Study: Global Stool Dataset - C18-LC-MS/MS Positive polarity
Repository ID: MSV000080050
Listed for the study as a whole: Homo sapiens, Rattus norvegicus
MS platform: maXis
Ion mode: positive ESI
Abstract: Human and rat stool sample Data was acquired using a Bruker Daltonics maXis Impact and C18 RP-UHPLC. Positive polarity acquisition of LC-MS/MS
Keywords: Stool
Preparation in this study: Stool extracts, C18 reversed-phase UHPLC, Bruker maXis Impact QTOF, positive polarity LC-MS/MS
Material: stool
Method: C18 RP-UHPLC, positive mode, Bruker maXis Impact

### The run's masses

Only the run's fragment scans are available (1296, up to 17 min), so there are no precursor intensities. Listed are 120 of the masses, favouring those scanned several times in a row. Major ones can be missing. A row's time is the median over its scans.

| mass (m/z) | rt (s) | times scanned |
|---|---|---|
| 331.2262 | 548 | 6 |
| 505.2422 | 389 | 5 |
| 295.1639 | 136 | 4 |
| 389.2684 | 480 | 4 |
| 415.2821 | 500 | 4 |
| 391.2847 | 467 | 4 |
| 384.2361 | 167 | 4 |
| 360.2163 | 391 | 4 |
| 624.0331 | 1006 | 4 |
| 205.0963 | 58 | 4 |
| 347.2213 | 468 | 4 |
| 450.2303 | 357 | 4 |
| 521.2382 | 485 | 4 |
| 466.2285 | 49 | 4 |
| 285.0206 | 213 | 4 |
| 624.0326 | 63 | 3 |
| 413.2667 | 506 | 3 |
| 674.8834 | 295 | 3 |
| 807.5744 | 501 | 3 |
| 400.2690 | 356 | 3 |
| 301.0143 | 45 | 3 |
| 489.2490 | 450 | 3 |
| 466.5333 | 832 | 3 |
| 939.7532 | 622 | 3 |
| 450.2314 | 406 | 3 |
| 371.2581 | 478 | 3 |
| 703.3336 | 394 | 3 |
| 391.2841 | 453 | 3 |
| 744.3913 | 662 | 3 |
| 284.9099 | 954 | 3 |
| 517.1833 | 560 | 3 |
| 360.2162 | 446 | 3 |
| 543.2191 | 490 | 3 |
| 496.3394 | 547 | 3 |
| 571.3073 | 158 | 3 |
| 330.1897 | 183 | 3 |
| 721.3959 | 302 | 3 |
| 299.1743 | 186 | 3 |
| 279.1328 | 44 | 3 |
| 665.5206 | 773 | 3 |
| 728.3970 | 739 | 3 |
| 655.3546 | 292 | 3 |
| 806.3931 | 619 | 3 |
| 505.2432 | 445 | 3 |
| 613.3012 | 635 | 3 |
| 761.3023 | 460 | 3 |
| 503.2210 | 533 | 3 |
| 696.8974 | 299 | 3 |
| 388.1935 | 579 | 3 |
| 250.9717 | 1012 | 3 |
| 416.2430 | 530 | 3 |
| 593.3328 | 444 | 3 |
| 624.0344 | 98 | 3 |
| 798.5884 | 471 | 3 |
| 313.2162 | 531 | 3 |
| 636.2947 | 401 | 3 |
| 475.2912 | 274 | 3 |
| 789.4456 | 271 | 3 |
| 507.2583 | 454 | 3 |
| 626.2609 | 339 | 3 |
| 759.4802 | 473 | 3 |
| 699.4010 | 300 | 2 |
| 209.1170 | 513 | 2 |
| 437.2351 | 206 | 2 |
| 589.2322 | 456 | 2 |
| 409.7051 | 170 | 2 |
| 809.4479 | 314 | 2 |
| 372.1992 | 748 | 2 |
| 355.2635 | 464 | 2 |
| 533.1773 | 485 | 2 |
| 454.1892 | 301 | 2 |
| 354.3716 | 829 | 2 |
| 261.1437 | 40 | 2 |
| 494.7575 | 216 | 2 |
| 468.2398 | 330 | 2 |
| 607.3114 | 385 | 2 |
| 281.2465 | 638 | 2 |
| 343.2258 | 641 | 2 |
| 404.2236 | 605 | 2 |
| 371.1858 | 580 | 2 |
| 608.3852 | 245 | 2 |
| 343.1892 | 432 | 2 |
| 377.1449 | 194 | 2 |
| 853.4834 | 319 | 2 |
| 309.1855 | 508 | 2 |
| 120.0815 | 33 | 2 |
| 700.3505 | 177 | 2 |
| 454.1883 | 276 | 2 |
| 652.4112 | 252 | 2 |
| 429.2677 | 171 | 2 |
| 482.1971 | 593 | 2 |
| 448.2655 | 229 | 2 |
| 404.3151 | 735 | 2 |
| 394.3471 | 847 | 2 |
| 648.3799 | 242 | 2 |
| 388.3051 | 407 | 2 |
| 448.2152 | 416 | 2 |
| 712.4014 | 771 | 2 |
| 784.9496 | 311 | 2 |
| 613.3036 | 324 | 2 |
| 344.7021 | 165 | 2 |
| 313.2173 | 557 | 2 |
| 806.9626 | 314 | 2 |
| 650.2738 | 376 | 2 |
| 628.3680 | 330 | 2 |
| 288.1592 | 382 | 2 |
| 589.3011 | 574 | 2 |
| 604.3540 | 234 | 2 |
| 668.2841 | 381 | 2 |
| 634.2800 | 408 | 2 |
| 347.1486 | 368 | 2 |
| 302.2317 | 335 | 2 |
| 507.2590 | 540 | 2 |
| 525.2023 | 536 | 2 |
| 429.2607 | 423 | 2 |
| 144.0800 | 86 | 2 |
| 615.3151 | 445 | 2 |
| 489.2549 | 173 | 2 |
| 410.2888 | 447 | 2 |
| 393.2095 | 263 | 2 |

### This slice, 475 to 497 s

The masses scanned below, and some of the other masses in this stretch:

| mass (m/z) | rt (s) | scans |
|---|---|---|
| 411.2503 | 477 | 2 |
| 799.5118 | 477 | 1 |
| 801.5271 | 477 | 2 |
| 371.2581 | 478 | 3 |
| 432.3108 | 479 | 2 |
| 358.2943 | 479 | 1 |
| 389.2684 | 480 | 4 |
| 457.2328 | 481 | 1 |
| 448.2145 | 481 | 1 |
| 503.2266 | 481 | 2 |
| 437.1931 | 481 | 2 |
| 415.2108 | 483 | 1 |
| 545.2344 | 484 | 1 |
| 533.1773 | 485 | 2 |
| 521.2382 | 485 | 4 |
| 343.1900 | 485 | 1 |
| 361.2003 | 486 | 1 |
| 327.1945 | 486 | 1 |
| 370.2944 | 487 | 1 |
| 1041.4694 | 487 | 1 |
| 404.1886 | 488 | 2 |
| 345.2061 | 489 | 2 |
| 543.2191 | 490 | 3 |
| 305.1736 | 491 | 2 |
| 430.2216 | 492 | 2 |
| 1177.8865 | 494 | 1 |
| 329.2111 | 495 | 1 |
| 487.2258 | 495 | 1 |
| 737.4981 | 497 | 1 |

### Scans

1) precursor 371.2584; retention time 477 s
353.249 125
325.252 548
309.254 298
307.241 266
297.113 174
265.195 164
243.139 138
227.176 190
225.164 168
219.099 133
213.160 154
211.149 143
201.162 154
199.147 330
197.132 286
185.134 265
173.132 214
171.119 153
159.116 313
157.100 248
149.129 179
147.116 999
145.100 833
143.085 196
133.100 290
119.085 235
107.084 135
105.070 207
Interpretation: Composition C24H35O3+; not identified further. (p = 1.00). Class: Steroids and steroid derivatives.
Assigned peaks: 105.070 = C8H9+; 119.085 = C9H11+; 143.085 = C11H11+; 145.100 = C11H13+; 147.116 = C11H15+; 157.100 = C12H13+; 159.116 = C12H15+; 173.132 = C13H17+; 197.132 = C15H17+; 199.147 = C15H19+; 201.162 = C15H21+; 225.164 = C17H21+; 265.195 = C20H25+; 307.241 = C23H31+ (CH2O2 + H2O lost); 325.252 = C23H33O+ (CH2O2 lost)

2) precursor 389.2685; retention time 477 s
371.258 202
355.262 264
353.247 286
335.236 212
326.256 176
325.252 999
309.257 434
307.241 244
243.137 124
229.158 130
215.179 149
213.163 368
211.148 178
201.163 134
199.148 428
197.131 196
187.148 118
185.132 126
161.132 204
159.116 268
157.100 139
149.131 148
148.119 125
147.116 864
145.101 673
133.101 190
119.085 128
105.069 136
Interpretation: Composition C24H37O4+; not identified further. (p = 1.00). Class: Steroids and steroid derivatives.
Assigned peaks: 105.069 = C8H9+; 119.085 = C9H11+; 133.101 = C10H13+; 145.101 = C11H13+; 147.116 = C11H15+; 157.100 = C12H13+; 159.116 = C12H15+; 161.132 = C12H17+; 185.132 = C14H17+; 187.148 = C14H19+; 197.131 = C15H17+; 199.148 = C15H19+; 201.163 = C15H21+; 211.148 = C16H19+; 213.163 = C16H21+; 215.179 = C16H23+; 229.158 = C16H21O+; 243.137 = C16H19O2+; 307.241 = C23H31+; 309.257 = C23H33+ (CH4O4 lost); 325.252 = C23H33O+ (CH2O2 + H2O lost); 335.236 = C24H31O+ (3 H2O lost); 353.247 = C24H33O2+ (2 H2O lost); 371.258 = C24H35O3+ (H2O lost)

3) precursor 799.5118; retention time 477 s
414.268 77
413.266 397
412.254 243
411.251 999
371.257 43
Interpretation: Composition C48H72NaO8+; not identified further. (p = 1.00). Class: Steroids and steroid derivatives.
Assigned peaks: 371.257 = C24H35O3+

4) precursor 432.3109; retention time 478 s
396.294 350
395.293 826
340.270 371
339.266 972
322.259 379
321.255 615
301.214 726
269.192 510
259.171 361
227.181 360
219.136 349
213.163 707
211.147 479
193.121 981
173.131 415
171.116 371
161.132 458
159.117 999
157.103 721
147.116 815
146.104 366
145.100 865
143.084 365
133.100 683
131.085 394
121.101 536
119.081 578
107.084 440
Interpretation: Composition C26H42NO4+; not identified further. (p = 0.99).
Assigned peaks: 107.084 = C8H11+; 121.101 = C9H13+; 131.085 = C10H11+; 133.100 = C10H13+; 145.100 = C11H13+; 147.116 = C11H15+; 159.117 = C12H15+; 161.132 = C12H17+; 171.116 = C13H15+; 193.121 = C12H17O2+; 211.147 = C16H19+; 213.163 = C16H21+; 301.214 = C20H29O2+; 321.255 = C24H33+; 339.266 = C24H35O+ (C2H7NO3 lost)

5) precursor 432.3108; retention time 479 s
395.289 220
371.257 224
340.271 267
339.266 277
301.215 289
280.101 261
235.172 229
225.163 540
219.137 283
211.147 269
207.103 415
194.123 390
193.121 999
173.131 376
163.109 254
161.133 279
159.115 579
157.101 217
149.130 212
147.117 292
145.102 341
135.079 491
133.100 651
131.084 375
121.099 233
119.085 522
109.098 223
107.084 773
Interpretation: Composition C26H42NO4+; not identified further. Some main peaks are unassigned, so the spectrum may be mixed.

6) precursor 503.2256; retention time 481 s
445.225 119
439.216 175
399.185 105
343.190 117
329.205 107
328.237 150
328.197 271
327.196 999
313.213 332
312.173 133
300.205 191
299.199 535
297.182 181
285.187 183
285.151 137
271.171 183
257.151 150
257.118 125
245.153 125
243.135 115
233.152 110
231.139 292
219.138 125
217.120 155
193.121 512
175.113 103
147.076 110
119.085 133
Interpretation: Best ion formula, uncertain: C27H35O9+. A better scan would help confirm this. (p = 0.69).
Assigned peaks: 119.085 = C9H11+; 193.121 = C12H17O2+; 219.138 = C14H19O2+; 233.152 = C15H21O2+; 245.153 = C16H21O2+; 257.118 = C16H17O3+; 257.151 = C17H21O2+; 297.182 = C20H25O2+; 299.199 = C20H27O2+; 313.213 = C21H29O2+; 327.196 = C21H27O3+; 328.237 = C22H32O2+•; 343.190 = C21H27O4+

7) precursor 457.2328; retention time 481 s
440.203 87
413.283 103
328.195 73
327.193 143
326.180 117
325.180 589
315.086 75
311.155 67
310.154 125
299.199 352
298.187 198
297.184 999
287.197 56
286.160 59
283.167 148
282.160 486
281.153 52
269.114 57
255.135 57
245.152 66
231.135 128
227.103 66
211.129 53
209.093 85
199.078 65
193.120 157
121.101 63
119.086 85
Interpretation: Best ion formula, uncertain: C25H33N2O6+. (p = 0.66).
Assigned peaks: 119.086 = C9H11+; 121.101 = C9H13+; 211.129 = C7H19N2O5+; 227.103 = C10H15N2O4+; 231.135 = C10H19N2O4+; 245.152 = C16H21O2+; 281.153 = C19H21O2+; 282.160 = C19H22O2+•; 283.167 = C19H23O2+; 287.197 = C14H27N2O4+; 297.184 = C20H25O2+; 299.199 = C20H27O2+; 310.154 = C20H22O3+•; 311.155 = C22H19N2+; 315.086 = C17H15O6+; 325.180 = C21H25O3+; 327.193 = C21H27O3+; 440.203 = C25H30NO6+ (NH3 lost)

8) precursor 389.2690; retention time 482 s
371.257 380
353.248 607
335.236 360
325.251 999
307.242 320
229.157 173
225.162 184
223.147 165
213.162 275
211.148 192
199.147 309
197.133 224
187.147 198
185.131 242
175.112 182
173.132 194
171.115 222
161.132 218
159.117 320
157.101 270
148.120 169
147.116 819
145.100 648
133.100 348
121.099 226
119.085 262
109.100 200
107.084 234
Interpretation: Composition C24H37O4+; not identified further. (p = 1.00). Class: Steroids and steroid derivatives.
Assigned peaks: 107.084 = C8H11+; 109.100 = C8H13+; 119.085 = C9H11+; 133.100 = C10H13+; 145.100 = C11H13+; 147.116 = C11H15+; 157.101 = C12H13+; 159.117 = C12H15+; 161.132 = C12H17+; 171.115 = C13H15+; 173.132 = C13H17+; 175.112 = C12H15O+; 185.131 = C14H17+; 187.147 = C14H19+; 197.133 = C15H17+; 199.147 = C15H19+; 211.148 = C16H19+; 213.162 = C16H21+; 225.162 = C17H21+; 229.157 = C16H21O+; 307.242 = C23H31+; 325.251 = C23H33O+ (CH2O2 + H2O lost); 335.236 = C24H31O+ (3 H2O lost); 353.248 = C24H33O2+ (2 H2O lost); 371.257 = C24H35O3+ (H2O lost)

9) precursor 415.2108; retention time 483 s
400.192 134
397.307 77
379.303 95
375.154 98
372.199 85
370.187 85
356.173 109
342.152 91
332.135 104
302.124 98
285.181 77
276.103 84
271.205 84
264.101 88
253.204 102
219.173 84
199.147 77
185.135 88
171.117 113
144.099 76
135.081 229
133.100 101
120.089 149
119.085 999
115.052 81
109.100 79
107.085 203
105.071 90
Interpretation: Composition C24H31O6+; not identified further. (p = 0.94).
Assigned peaks: 107.085 = C8H11+; 109.100 = C8H13+; 119.085 = C9H11+; 133.100 = C10H13+; 171.117 = C13H15+; 199.147 = C15H19+; 219.173 = C15H23O+; 271.205 = C19H27O+

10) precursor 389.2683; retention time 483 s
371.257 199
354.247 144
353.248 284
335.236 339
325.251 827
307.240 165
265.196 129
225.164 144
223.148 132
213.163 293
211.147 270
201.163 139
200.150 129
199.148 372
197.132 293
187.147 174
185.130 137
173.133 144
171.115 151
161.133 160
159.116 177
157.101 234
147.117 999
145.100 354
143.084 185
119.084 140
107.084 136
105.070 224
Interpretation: Composition C24H37O4+; not identified further. (p = 1.00). Class: Steroids and steroid derivatives.
Assigned peaks: 105.070 = C8H9+; 107.084 = C8H11+; 143.084 = C11H11+; 145.100 = C11H13+; 147.117 = C11H15+; 157.101 = C12H13+; 159.116 = C12H15+; 161.133 = C12H17+; 173.133 = C13H17+; 187.147 = C14H19+; 197.132 = C15H17+; 199.148 = C15H19+; 201.163 = C15H21+; 211.147 = C16H19+; 213.163 = C16H21+; 225.164 = C17H21+; 307.240 = C23H31+; 325.251 = C23H33O+ (CH2O2 + H2O lost); 335.236 = C24H31O+ (3 H2O lost); 353.248 = C24H33O2+ (2 H2O lost); 371.257 = C24H35O3+ (H2O lost)

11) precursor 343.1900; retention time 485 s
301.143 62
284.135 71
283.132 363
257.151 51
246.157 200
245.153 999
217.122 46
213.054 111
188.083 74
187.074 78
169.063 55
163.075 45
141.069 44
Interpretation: Composition C21H27O4+; not identified further. (p = 0.96).
Assigned peaks: 141.069 = C11H9+; 163.075 = C10H11O2+; 169.063 = C12H9O+; 187.074 = C12H11O2+; 213.054 = C13H9O3+; 217.122 = C14H17O2+; 245.153 = C16H21O2+ (C5H6O2 lost); 283.132 = C18H19O3+ (C3H8O lost); 301.143 = C18H21O4+ (C3H6 lost)

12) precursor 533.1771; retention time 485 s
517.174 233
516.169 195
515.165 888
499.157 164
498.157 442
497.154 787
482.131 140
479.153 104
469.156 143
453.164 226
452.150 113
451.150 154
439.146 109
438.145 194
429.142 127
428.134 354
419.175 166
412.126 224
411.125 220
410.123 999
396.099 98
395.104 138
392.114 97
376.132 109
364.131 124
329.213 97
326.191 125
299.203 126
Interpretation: Precursor loses H2O to 515.165, 2 H2O to 497.154.

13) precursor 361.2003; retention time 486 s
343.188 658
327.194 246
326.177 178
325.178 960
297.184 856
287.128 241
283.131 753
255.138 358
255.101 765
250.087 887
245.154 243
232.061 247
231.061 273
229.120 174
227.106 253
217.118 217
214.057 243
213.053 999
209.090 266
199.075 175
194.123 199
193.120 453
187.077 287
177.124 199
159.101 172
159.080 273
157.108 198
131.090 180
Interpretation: Ion C21H29O5+, likely [M+H]+ of C21H28O5; structure open. Some main peaks are unassigned, so the spectrum may be mixed.

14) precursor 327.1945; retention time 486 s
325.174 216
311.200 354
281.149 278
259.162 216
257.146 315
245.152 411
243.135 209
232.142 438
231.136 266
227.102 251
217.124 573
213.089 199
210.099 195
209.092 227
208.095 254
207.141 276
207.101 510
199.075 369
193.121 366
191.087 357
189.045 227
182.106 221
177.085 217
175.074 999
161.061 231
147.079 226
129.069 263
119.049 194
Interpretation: Best ion formula, uncertain: C21H27O3+.

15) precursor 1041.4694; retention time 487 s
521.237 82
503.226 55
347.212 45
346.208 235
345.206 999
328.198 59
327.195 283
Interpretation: Ion C54H73O20+, likely [2M+H]+ of C27H36O10; structure open. Another ion of the same compound would help confirm this. (p = 0.86).
Assigned peaks: 327.195 = C21H27O3+; 345.206 = C21H29O4+; 503.226 = C27H35O9+

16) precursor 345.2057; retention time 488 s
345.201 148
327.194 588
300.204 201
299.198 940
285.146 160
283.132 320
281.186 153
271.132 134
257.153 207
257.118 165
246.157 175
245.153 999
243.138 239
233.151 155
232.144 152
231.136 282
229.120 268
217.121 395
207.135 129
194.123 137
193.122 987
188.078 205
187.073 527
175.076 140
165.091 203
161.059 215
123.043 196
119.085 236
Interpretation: Composition C21H29O4+; not identified further. (p = 1.00).
Assigned peaks: 119.085 = C9H11+; 123.043 = C7H7O2+; 161.059 = C10H9O2+; 165.091 = C10H13O2+; 175.076 = C11H11O2+; 193.122 = C12H17O2+; 217.121 = C14H17O2+; 229.120 = C15H17O2+; 231.136 = C15H19O2+; 232.144 = C15H20O2+•; 243.138 = C16H19O2+; 245.153 = C16H21O2+; 257.118 = C16H17O3+ (C5H12O lost); 257.153 = C17H21O2+ (C4H8O2 lost); 271.132 = C17H19O3+ (C4H10O lost); 283.132 = C18H19O3+; 285.146 = C18H21O3+ (C3H8O lost); 299.198 = C20H27O2+ (CH2O2 lost); 327.194 = C21H27O3+ (H2O lost); 345.201 = precursor

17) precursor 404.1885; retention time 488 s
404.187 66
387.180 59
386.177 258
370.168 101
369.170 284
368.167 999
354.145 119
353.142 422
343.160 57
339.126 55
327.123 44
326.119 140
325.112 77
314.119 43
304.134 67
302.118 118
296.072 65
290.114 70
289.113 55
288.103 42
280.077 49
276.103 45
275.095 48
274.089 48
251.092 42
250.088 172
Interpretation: Precursor loses H2O to 386.177, 2 H2O to 368.167.

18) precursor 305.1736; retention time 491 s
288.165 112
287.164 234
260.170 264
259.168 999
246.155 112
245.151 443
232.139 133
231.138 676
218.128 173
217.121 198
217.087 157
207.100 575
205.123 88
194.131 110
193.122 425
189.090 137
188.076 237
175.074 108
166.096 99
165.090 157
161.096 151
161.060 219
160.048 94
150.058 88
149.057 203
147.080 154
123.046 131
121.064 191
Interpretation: Composition C18H25O4+; not identified further. (p = 0.96).
Assigned peaks: 121.064 = C8H9O+; 147.080 = C10H11O+; 161.060 = C10H9O2+; 161.096 = C11H13O+; 165.090 = C10H13O2+; 175.074 = C11H11O2+; 189.090 = C12H13O2+; 193.122 = C12H17O2+; 194.131 = C12H18O2+•; 207.100 = C12H15O3+ (C6H10O lost); 217.121 = C14H17O2+ (C4H8O2 lost); 231.138 = C15H19O2+ (C3H6O2 lost); 245.151 = C16H21O2+ (C2H4O2 lost); 259.168 = C17H23O2+ (CH2O2 lost); 287.164 = C18H23O3+ (H2O lost)

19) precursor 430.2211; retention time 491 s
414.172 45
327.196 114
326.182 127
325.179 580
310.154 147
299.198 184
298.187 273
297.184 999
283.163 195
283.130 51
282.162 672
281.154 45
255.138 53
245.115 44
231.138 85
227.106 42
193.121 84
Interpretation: Best ion formula, uncertain: C24H32NO6+. (p = 0.67).
Assigned peaks: 193.121 = C12H17O2+; 227.106 = C15H15O2+; 231.138 = C15H19O2+; 245.115 = C15H17O3+; 255.138 = C17H19O2+; 281.154 = C19H21O2+; 282.162 = C19H22O2+•; 283.130 = C18H19O3+; 297.184 = C20H25O2+; 299.198 = C20H27O2+; 310.154 = C20H22O3+•; 325.179 = C21H25O3+; 327.196 = C21H27O3+

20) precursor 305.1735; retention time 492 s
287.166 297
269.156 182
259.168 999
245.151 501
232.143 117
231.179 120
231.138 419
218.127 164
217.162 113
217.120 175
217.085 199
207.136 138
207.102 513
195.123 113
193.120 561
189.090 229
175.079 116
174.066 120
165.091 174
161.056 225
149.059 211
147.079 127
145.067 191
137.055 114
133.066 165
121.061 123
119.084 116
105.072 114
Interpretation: Best ion formula, uncertain: C18H25O4+. (p = 0.80).
Structure candidates for C18H24O4 [M+H]+, most likely first: CCC(C1CCc2cc(OC)ccc2C1=O)C(C)(C)C(=O)O (14%); something else (86%)
Assigned peaks: 119.084 = C9H11+; 149.059 = C9H9O2+; 165.091 = C10H13O2+; 174.066 = C11H10O2+•; 189.090 = C12H13O2+; 193.120 = C12H17O2+; 207.102 = C12H15O3+ (C6H10O lost); 207.136 = C13H19O2+ (C5H6O2 lost); 217.085 = C13H13O3+ (C5H12O lost); 231.138 = C15H19O2+ (C3H6O2 lost); 245.151 = C16H21O2+ (C2H4O2 lost); 259.168 = C17H23O2+ (CH2O2 lost)

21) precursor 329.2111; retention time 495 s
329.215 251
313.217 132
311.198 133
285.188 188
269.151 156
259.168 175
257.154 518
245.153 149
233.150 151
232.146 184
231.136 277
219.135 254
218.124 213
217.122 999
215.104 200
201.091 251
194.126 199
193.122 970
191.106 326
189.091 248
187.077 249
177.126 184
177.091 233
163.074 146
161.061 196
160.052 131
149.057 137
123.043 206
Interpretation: Composition C21H29O3+; not identified further. (p = 1.00).
Assigned peaks: 123.043 = C7H7O2+; 160.052 = C10H8O2+•; 163.074 = C10H11O2+; 177.091 = C11H13O2+; 177.126 = C12H17O+; 189.091 = C12H13O2+; 191.106 = C12H15O2+; 193.122 = C12H17O2+; 201.091 = C13H13O2+; 217.122 = C14H17O2+; 231.136 = C15H19O2+ (C6H10O lost); 232.146 = C15H20O2+•; 245.153 = C16H21O2+ (C5H8O lost); 257.154 = C17H21O2+ (C4H8O lost); 259.168 = C17H23O2+ (C4H6O lost); 269.151 = C18H21O2+ (C3H8O lost); 311.198 = C21H27O2+ (H2O lost)

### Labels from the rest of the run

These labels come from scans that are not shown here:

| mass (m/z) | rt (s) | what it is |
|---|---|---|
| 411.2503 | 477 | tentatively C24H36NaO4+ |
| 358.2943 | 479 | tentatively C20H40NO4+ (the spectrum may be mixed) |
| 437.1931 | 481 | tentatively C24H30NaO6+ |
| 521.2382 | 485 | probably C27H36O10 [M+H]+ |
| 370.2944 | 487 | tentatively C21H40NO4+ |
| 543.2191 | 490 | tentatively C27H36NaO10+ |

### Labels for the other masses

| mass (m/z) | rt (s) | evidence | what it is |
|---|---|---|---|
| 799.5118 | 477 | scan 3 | C48H72NaO8+ |
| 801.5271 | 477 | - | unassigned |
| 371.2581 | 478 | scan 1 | C24H35O3+ |
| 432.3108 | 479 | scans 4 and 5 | C26H42NO4+ |
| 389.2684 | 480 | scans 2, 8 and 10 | C24H37O4+ |
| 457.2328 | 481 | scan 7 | tentatively C25H33N2O6+ |
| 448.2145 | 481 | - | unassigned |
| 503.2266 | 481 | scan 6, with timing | probably [M+H-H2O]+ of the molecule that gives 521.2382 (C27H36O10) |
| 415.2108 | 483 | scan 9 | C24H31O6+ |
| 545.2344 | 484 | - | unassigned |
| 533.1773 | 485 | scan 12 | unassigned |
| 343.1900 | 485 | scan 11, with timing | probably [M+H-H2O]+ of the molecule that gives 361.2003 (C21H28O5) |
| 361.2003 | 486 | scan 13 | probably C21H28O5 [M+H]+ (the spectrum may be mixed) |
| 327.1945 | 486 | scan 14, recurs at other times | tentatively C21H27O3+ (perhaps background, or a peak's tail) |
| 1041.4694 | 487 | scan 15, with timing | probably [2M+H]+ of the molecule that gives 521.2382 (C27H36O10) |
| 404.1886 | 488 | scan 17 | unassigned |
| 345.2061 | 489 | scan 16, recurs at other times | C21H29O4+ (perhaps background, or a peak's tail) |
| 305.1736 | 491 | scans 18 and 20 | C18H25O4+ |
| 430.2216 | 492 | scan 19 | tentatively C24H32NO6+ |
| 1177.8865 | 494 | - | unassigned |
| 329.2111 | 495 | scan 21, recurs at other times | C21H29O3+ (perhaps background, or a peak's tail) |
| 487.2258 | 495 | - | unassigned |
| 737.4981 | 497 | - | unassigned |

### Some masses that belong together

- At 485 s, 3 masses probably come from one molecule, C27H36O10: 521.2382 [M+H]+, 503.2266 [M+H-H2O]+ and 1041.4694 [2M+H]+.
- At 486 s, 2 masses probably come from one molecule, C21H28O5: 361.2003 [M+H]+ and 343.1900 [M+H-H2O]+.